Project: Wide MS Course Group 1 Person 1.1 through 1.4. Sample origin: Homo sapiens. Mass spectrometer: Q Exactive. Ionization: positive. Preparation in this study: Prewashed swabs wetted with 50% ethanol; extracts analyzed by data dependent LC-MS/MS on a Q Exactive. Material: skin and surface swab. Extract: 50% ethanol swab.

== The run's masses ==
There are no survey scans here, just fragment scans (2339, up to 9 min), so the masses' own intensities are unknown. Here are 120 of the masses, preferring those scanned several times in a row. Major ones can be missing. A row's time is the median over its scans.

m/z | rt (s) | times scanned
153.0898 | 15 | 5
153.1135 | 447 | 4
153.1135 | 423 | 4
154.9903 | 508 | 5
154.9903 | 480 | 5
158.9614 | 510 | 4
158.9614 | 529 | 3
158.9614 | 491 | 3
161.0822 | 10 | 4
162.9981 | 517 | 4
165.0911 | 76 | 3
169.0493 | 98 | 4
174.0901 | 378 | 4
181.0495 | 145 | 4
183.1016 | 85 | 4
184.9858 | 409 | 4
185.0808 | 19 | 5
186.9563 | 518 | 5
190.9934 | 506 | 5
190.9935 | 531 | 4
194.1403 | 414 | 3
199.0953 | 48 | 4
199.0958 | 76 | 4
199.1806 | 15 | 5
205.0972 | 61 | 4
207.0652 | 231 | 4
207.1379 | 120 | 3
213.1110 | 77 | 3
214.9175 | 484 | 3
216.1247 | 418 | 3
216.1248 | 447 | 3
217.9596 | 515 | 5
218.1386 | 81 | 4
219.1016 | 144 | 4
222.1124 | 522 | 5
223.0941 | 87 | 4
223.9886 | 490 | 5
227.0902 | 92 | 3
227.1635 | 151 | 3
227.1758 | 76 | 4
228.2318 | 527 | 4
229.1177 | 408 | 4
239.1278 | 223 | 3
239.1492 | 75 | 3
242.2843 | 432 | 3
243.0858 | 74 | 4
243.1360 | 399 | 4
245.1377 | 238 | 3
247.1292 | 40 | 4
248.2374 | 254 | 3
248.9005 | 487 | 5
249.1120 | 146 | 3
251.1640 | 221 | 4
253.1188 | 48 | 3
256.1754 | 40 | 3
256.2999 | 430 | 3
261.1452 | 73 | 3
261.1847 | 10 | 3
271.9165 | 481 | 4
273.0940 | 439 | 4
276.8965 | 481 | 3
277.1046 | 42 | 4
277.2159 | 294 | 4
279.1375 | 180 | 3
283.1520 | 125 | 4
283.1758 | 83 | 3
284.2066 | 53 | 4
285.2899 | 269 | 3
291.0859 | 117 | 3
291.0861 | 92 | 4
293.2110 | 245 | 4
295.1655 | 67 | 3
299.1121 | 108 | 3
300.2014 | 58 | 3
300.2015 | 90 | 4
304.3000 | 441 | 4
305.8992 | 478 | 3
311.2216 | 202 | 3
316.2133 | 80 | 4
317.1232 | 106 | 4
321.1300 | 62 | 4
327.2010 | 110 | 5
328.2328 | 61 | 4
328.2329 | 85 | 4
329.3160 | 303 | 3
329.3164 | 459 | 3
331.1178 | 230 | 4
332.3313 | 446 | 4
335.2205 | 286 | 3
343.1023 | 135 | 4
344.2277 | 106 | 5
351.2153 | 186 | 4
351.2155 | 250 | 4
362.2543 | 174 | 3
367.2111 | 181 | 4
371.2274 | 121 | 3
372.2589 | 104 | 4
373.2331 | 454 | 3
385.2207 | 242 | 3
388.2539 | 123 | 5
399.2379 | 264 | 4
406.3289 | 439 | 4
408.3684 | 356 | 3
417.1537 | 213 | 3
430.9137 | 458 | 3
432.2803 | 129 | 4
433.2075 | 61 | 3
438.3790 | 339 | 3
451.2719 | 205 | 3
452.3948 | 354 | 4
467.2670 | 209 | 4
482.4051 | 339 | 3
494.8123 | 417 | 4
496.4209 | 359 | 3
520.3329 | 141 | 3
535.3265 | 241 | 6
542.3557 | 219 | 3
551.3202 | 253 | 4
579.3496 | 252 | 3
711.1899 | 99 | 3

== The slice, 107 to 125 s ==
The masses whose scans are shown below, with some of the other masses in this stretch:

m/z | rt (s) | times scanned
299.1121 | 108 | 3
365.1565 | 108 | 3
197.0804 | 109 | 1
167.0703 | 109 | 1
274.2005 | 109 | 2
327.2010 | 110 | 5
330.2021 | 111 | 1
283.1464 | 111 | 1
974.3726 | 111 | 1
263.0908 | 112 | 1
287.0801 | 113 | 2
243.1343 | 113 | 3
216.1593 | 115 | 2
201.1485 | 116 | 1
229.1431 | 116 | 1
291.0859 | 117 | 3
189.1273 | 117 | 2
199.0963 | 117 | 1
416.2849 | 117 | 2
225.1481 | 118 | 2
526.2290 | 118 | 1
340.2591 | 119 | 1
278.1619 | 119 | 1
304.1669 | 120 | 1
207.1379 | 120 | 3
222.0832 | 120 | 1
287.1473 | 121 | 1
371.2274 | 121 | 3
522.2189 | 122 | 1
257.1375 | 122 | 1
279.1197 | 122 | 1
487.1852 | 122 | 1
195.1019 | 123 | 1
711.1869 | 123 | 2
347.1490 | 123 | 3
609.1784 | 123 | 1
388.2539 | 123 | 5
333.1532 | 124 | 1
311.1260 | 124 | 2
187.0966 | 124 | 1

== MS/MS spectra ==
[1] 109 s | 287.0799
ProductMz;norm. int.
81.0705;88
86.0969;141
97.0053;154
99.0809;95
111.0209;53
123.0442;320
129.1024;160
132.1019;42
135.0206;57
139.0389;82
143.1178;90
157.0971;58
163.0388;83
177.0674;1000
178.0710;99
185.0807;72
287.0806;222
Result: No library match. Formula: undetermined. Small ions: 129.1024 C6H13N2O+, 123.0442 C7H7O2+, 99.0809 C6H11O+, 86.0969 C5H12N+, 81.0705 C6H9+.

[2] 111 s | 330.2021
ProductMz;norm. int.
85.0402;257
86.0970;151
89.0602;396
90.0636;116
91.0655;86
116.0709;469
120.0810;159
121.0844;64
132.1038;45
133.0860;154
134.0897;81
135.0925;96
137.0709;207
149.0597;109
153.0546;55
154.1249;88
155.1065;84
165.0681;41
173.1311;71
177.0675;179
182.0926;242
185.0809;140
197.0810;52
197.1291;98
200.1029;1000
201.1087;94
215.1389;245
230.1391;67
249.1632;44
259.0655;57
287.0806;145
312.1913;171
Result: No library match. Ranked ion formulas (unconfirmed): C15H28N3O5+ 0.86. The first would be C15H27N3O5 as [M+H]+. Under C15H28N3O5+: fragment formulas: 312.1913 C15H26N3O4+, 230.1391 C11H20NO4+, 215.1389 C10H19N2O3+, 200.1029 C8H14N3O3+, 197.1291 C10H17N2O2+, 197.0810 C10H13O4+, 185.0809 C9H13O4+, 182.0926 C8H12N3O2+, 155.1065 C9H15O2+, 153.0546 C8H9O3+, 149.0597 C9H9O2+, 137.0709 C7H9N2O+, 135.0925 C8H11N2+, 133.0860 C6H13O3+, 120.0810 C8H10N+, 116.0709 C5H10NO2+, 89.0602 C4H9O2+, 86.0970 C5H12N+, 85.0402 C3H5N2O+. Losses from the precursor: H2O to 312.1913.

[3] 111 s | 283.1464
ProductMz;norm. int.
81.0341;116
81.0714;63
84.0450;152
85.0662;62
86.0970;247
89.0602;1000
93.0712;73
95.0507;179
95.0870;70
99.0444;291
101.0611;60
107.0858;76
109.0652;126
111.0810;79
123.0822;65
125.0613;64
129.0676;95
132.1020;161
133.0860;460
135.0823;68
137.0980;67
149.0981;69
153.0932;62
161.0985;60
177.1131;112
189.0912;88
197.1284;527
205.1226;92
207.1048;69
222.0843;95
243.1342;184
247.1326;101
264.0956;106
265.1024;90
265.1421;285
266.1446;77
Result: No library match. Formula: undetermined. Small ions: 132.1020 C6H14NO2+, 111.0810 C7H11O+, 109.0652 C7H9O+, 107.0858 C8H11+, 99.0444 C5H7O2+, 89.0602 C4H9O2+, 86.0970 C5H12N+, 84.0450 C4H6NO+, 81.0341 C5H5O+. Possible markers: 89.0602 (polyethylene glycol unit), 86.0970 (leucine or isoleucine immonium), 84.0450 (glutamate or glutamine fragment).

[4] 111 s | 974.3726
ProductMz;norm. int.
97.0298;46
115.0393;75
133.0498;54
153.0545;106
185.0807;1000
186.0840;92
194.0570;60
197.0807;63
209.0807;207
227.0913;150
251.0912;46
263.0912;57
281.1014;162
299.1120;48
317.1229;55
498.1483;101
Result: Ion formula probably C40H64NO26+.
Peak assignments:
m/z 498.1483 C36H20NO2+
m/z 317.1229 C14H21O8+
m/z 299.1120 C14H19O7+
m/z 281.1014 C14H17O6+
m/z 263.0912 C14H15O5+
m/z 251.0912 C13H15O5+
m/z 227.0913 C11H15O5+
m/z 209.0807 C11H13O4+
m/z 197.0807 C10H13O4+
m/z 185.0807 C9H13O4+
m/z 153.0545 C8H9O3+
m/z 133.0498 C5H9O4+
m/z 115.0393 C5H7O3+

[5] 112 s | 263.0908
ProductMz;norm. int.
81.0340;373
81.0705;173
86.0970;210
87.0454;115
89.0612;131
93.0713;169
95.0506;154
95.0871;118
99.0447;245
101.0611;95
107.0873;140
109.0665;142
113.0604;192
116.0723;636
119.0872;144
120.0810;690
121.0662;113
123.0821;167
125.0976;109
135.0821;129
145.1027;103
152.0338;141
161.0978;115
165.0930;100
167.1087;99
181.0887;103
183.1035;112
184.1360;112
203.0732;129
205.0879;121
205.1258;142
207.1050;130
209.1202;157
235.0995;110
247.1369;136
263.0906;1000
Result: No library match. Formula: undetermined. Small ions: 120.0810 C8H10N+, 113.0604 C6H9O2+, 99.0447 C5H7O2+, 86.0970 C5H12N+, 81.0705 C6H9+, 81.0340 C5H5O+. Possible markers: 120.0810 (phenylalanine immonium), 86.0970 (leucine or isoleucine immonium).

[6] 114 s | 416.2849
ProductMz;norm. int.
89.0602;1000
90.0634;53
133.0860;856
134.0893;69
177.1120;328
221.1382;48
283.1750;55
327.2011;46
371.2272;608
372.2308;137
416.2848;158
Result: C18H42NO9+; most likely C18H38O9 as [M+NH4]+. No structure assigned.
Peak assignments:
m/z 416.2848 C18H42NO9+ precursor
m/z 371.2272 C16H35O9+
m/z 327.2011 C14H31O8+
m/z 283.1750 C12H27O7+
m/z 221.1382 C10H21O5+
m/z 177.1120 C8H17O4+
m/z 133.0860 C6H13O3+
m/z 89.0602 C4H9O2+
Possible structures for C18H38O9 [M+NH4]+ (probability):
3,6,9,12,15,18,21,24-octaoxahexacosan-1-ol, CCOCCOCCOCCOCCOCCOCCOCCOCCO, p=41%
none of these, p=59%

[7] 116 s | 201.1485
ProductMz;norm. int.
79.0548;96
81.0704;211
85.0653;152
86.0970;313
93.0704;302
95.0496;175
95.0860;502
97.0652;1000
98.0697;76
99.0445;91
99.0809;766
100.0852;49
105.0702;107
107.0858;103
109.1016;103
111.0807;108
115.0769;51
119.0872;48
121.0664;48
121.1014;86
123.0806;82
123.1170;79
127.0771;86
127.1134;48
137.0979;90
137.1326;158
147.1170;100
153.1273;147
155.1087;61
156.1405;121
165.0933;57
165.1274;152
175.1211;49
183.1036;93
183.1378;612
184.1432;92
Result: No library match. Formula: undetermined. Losses from the precursor: H2O to 183.1378, 2 H2O to 165.1274, CH2O2 + H2O to 137.1326. Small ions: 137.1326 C10H17+, 123.1170 C9H15+, 111.0807 C7H11O+, 109.1016 C8H13+, 99.0809 C6H11O+, 99.0445 C5H7O2+, 97.0652 C6H9O+, 95.0860 C7H11+, 85.0653 C5H9O+, 81.0704 C6H9+.

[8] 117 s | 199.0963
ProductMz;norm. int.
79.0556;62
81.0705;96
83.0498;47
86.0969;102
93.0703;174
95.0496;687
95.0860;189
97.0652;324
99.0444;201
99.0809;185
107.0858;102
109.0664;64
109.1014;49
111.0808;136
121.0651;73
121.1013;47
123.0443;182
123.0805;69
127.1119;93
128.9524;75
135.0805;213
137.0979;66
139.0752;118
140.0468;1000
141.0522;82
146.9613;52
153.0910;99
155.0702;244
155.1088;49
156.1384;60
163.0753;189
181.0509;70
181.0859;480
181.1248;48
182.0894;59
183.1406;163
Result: Ion C10H15O4+; neutral C10H14O4, RDBE 4; structure open.
Peak assignments:
m/z 181.0859 C10H13O3+
m/z 163.0753 C10H11O2+
m/z 155.0702 C8H11O3+
m/z 153.0910 C9H13O2+
m/z 140.0468 C7H8O3+•
m/z 139.0752 C8H11O2+
m/z 135.0805 C9H11O+
m/z 127.1119 C8H15O+
m/z 123.0805 C8H11O+
m/z 123.0443 C7H7O2+
m/z 121.1013 C9H13+
m/z 121.0651 C8H9O+
m/z 111.0808 C7H11O+
m/z 109.1014 C8H13+
m/z 107.0858 C8H11+
m/z 99.0809 C6H11O+
m/z 99.0444 C5H7O2+
m/z 97.0652 C6H9O+
m/z 95.0860 C7H11+
m/z 95.0496 C6H7O+
m/z 93.0703 C7H9+
m/z 83.0498 C5H7O+
m/z 81.0705 C6H9+

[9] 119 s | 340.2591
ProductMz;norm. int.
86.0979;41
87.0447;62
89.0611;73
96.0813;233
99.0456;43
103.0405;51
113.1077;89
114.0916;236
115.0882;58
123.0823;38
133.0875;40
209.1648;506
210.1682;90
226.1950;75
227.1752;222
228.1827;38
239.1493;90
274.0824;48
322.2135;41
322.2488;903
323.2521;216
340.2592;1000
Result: Likely O=C1CCCCCNC(=O)CCCCCNC(=O)CCCCCN1 (C18H33N3O3, [M+H]+).
Peak assignments:
m/z 340.2592 C18H34N3O3+ precursor
m/z 322.2488 C18H32N3O2+
m/z 227.1752 C12H23N2O2+
m/z 209.1648 C12H21N2O+
m/z 114.0916 C6H12NO+
m/z 113.1077 C6H13N2+
m/z 96.0813 C6H10N+
m/z 87.0447 C4H7O2+
Possible structures for C18H33N3O3 [M+H]+ (probability):
O=C1CCCCCNC(=O)CCCCCNC(=O)CCCCCN1, p=72%
none of these, p=28%

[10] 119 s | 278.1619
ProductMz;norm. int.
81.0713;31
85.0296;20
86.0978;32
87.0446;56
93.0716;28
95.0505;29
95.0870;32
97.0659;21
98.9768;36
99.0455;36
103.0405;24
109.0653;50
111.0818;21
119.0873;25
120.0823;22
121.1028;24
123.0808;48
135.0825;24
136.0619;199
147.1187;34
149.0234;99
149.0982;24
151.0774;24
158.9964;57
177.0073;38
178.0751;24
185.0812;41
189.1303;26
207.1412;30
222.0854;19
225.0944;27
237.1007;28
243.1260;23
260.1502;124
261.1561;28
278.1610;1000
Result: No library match. Formula: undetermined. Losses from the precursor: H2O + NH3 to 243.1260. Small ions: 136.0619 C5H6N5+, 87.0446 C4H7O2+. Possible markers: 136.0619 (protonated adenine).

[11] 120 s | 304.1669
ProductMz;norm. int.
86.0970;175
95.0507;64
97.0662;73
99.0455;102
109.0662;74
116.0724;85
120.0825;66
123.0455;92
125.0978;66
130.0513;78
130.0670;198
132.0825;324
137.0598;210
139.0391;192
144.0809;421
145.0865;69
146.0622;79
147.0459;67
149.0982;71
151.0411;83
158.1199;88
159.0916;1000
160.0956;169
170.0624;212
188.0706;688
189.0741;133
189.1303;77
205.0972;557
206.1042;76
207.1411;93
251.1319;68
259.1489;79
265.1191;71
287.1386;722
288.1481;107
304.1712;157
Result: Ion formula probably C16H22N3O3+. This scan alone may not settle the call.
Peak assignments:
m/z 288.1481 C16H20N2O3+•
m/z 287.1386 C16H19N2O3+
m/z 205.0972 C11H13N2O2+
m/z 188.0706 C11H10NO2+
m/z 159.0916 C10H11N2+
m/z 144.0809 C10H10N+
m/z 139.0391 C7H7O3+
m/z 137.0598 C8H9O2+
m/z 86.0970 C5H12N+
Possible structures for C16H21N3O3 [M+H]+ (probability):
tryptophylvaline, CC(C)C(NC(=O)C(N)Cc1c[nH]c2ccccc12)C(=O)O, p=30%
Val-trp, CC(C)C(N)C(=O)NC(Cc1c[nH]c2ccccc12)C(=O)O, p=6%
none of these, p=64%

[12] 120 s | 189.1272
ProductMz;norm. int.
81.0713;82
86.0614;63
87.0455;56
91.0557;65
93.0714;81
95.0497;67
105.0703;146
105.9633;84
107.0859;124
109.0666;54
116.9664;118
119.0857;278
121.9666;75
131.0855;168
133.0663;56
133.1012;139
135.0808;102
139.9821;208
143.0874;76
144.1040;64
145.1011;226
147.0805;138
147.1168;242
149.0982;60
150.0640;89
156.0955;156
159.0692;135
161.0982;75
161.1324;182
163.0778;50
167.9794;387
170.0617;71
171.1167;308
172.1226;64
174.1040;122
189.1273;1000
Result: Composition C13H17O+; not identified further.

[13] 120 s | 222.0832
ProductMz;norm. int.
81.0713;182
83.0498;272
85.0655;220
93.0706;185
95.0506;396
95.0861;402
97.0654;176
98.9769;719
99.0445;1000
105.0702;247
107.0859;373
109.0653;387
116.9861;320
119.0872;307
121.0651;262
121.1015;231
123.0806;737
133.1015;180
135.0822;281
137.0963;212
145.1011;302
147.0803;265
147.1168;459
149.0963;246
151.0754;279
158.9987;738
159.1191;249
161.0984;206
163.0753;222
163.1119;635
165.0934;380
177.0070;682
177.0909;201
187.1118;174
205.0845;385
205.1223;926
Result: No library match. Formula: undetermined. Small ions: 149.0963 C10H13O+, 145.1011 C11H13+.

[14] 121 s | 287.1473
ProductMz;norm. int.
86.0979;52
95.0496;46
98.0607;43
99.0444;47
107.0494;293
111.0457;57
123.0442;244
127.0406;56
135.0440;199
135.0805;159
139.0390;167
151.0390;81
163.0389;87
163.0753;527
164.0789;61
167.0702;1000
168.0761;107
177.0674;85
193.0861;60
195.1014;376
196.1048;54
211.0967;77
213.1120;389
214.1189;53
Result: C14H23O6+; most likely C14H22O6 as [M+H]+. No structure assigned.
Peak assignments:
m/z 213.1120 C11H17O4+
m/z 211.0967 C11H15O4+
m/z 195.1014 C11H15O3+
m/z 193.0861 C11H13O3+
m/z 167.0702 C9H11O3+
m/z 151.0390 C8H7O3+
m/z 139.0390 C7H7O3+
m/z 135.0805 C9H11O+
m/z 135.0440 C8H7O2+
m/z 123.0442 C7H7O2+
m/z 107.0494 C7H7O+
m/z 99.0444 C5H7O2+
m/z 95.0496 C6H7O+
Possible structures for C14H22O6 [M+H]+ (probability):
COc1cc(CCCO)cc(OC)c1OC(CO)CO, p=14%
none of these, p=86%

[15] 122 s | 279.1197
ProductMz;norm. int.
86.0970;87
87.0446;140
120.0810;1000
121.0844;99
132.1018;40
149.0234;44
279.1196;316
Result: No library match. Formula: undetermined. Small ions: 87.0446 C4H7O2+, 86.0970 C5H12N+.

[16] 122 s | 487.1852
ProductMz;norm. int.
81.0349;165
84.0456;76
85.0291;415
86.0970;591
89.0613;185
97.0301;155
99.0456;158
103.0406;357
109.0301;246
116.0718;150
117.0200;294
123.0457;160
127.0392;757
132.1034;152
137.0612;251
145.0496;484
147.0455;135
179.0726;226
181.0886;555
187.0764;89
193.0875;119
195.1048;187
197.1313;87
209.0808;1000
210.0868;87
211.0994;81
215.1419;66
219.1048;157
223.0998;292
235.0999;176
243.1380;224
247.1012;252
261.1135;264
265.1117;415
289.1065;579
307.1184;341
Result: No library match. Formula: undetermined. Small ions: 127.0392 C6H7O3+, 86.0970 C5H12N+, 85.0291 C4H5O2+. Possible markers: 86.0970 (leucine or isoleucine immonium).

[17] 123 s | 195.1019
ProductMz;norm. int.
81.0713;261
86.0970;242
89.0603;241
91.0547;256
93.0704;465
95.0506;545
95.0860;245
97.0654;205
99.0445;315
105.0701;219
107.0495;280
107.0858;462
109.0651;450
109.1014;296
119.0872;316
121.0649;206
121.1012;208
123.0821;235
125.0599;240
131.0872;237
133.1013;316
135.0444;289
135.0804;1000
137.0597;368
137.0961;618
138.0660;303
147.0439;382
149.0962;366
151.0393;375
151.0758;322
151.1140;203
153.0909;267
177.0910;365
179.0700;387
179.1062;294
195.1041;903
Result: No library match. Formula: undetermined. Losses from the precursor: H2O to 177.0910, CH2O2 to 149.0962, C2H4O2 to 135.0804, C3H2O3 to 109.1014. Small ions: 151.0758 C9H11O2+, 149.0962 C10H13O+, 138.0660 C6H8N3O+, 137.0961 C9H13O+, 135.0804 C9H11O+, 133.1013 C10H13+, 125.0599 C7H9O2+, 121.1012 C9H13+, 121.0649 C8H9O+, 109.1014 C8H13+, 109.0651 C7H9O+, 107.0858 C8H11+, 107.0495 C7H7O+, 105.0701 C8H9+, 99.0445 C5H7O2+, 97.0654 C6H9O+, 95.0860 C7H11+, 93.0704 C7H9+, 91.0547 C7H7+, 89.0603 C4H9O2+, 86.0970 C5H12N+. Possible markers: 91.0547 (benzyl or tropylium), 89.0603 (polyethylene glycol unit), 86.0970 (leucine or isoleucine immonium).

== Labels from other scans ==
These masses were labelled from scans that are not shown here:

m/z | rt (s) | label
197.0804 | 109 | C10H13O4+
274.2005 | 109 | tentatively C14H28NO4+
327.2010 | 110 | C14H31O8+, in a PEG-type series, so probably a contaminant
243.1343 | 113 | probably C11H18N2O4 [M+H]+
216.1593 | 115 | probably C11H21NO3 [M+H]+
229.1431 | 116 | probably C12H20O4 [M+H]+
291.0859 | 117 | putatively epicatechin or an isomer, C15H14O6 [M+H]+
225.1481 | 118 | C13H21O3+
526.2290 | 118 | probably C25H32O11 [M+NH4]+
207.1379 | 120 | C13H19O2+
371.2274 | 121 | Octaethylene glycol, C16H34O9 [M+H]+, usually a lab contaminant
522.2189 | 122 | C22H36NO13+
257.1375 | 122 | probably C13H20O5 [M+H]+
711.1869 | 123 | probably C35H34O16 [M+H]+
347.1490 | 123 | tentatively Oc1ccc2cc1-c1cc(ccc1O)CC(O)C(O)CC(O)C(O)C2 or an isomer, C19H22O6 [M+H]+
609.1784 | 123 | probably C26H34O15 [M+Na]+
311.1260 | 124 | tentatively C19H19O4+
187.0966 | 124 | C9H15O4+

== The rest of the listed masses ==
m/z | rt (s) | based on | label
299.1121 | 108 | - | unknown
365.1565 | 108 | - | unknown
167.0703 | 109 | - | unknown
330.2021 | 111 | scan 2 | unknown
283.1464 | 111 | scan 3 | unknown
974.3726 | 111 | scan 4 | tentatively C40H64NO26+
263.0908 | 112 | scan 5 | unknown
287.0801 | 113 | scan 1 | unknown
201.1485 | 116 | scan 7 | unknown
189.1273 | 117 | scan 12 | probably C13H17O+
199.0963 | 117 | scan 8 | C10H15O4+
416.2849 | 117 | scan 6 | probably C18H38O9 [M+NH4]+, in a PEG-type series, so probably a contaminant
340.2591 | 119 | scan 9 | likely O=C1CCCCCNC(=O)CCCCCNC(=O)CCCCCN1, C18H33N3O3 [M+H]+, usually a lab contaminant
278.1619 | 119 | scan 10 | unknown
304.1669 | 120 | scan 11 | tentatively C16H22N3O3+
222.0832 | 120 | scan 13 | unknown
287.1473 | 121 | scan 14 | probably C14H22O6 [M+H]+
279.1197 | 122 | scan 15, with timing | probably [M+Na]+ of the molecule that gives 257.1375 (C13H20O5)
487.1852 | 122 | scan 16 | unknown
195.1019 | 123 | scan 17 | unknown
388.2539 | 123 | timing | probably [M+NH4]+ of the molecule that gives 371.2274 (Octaethylene glycol), usually a lab contaminant
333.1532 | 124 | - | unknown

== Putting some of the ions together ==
- At 121 s, 2 masses probably come from one molecule, Octaethylene glycol (C16H34O9), usually a lab contaminant: 371.2274 [M+H]+ and 388.2539 [M+NH4]+.
- At 122 s, 2 masses probably come from one molecule, C13H20O5: 257.1375 [M+H]+ and 279.1197 [M+Na]+.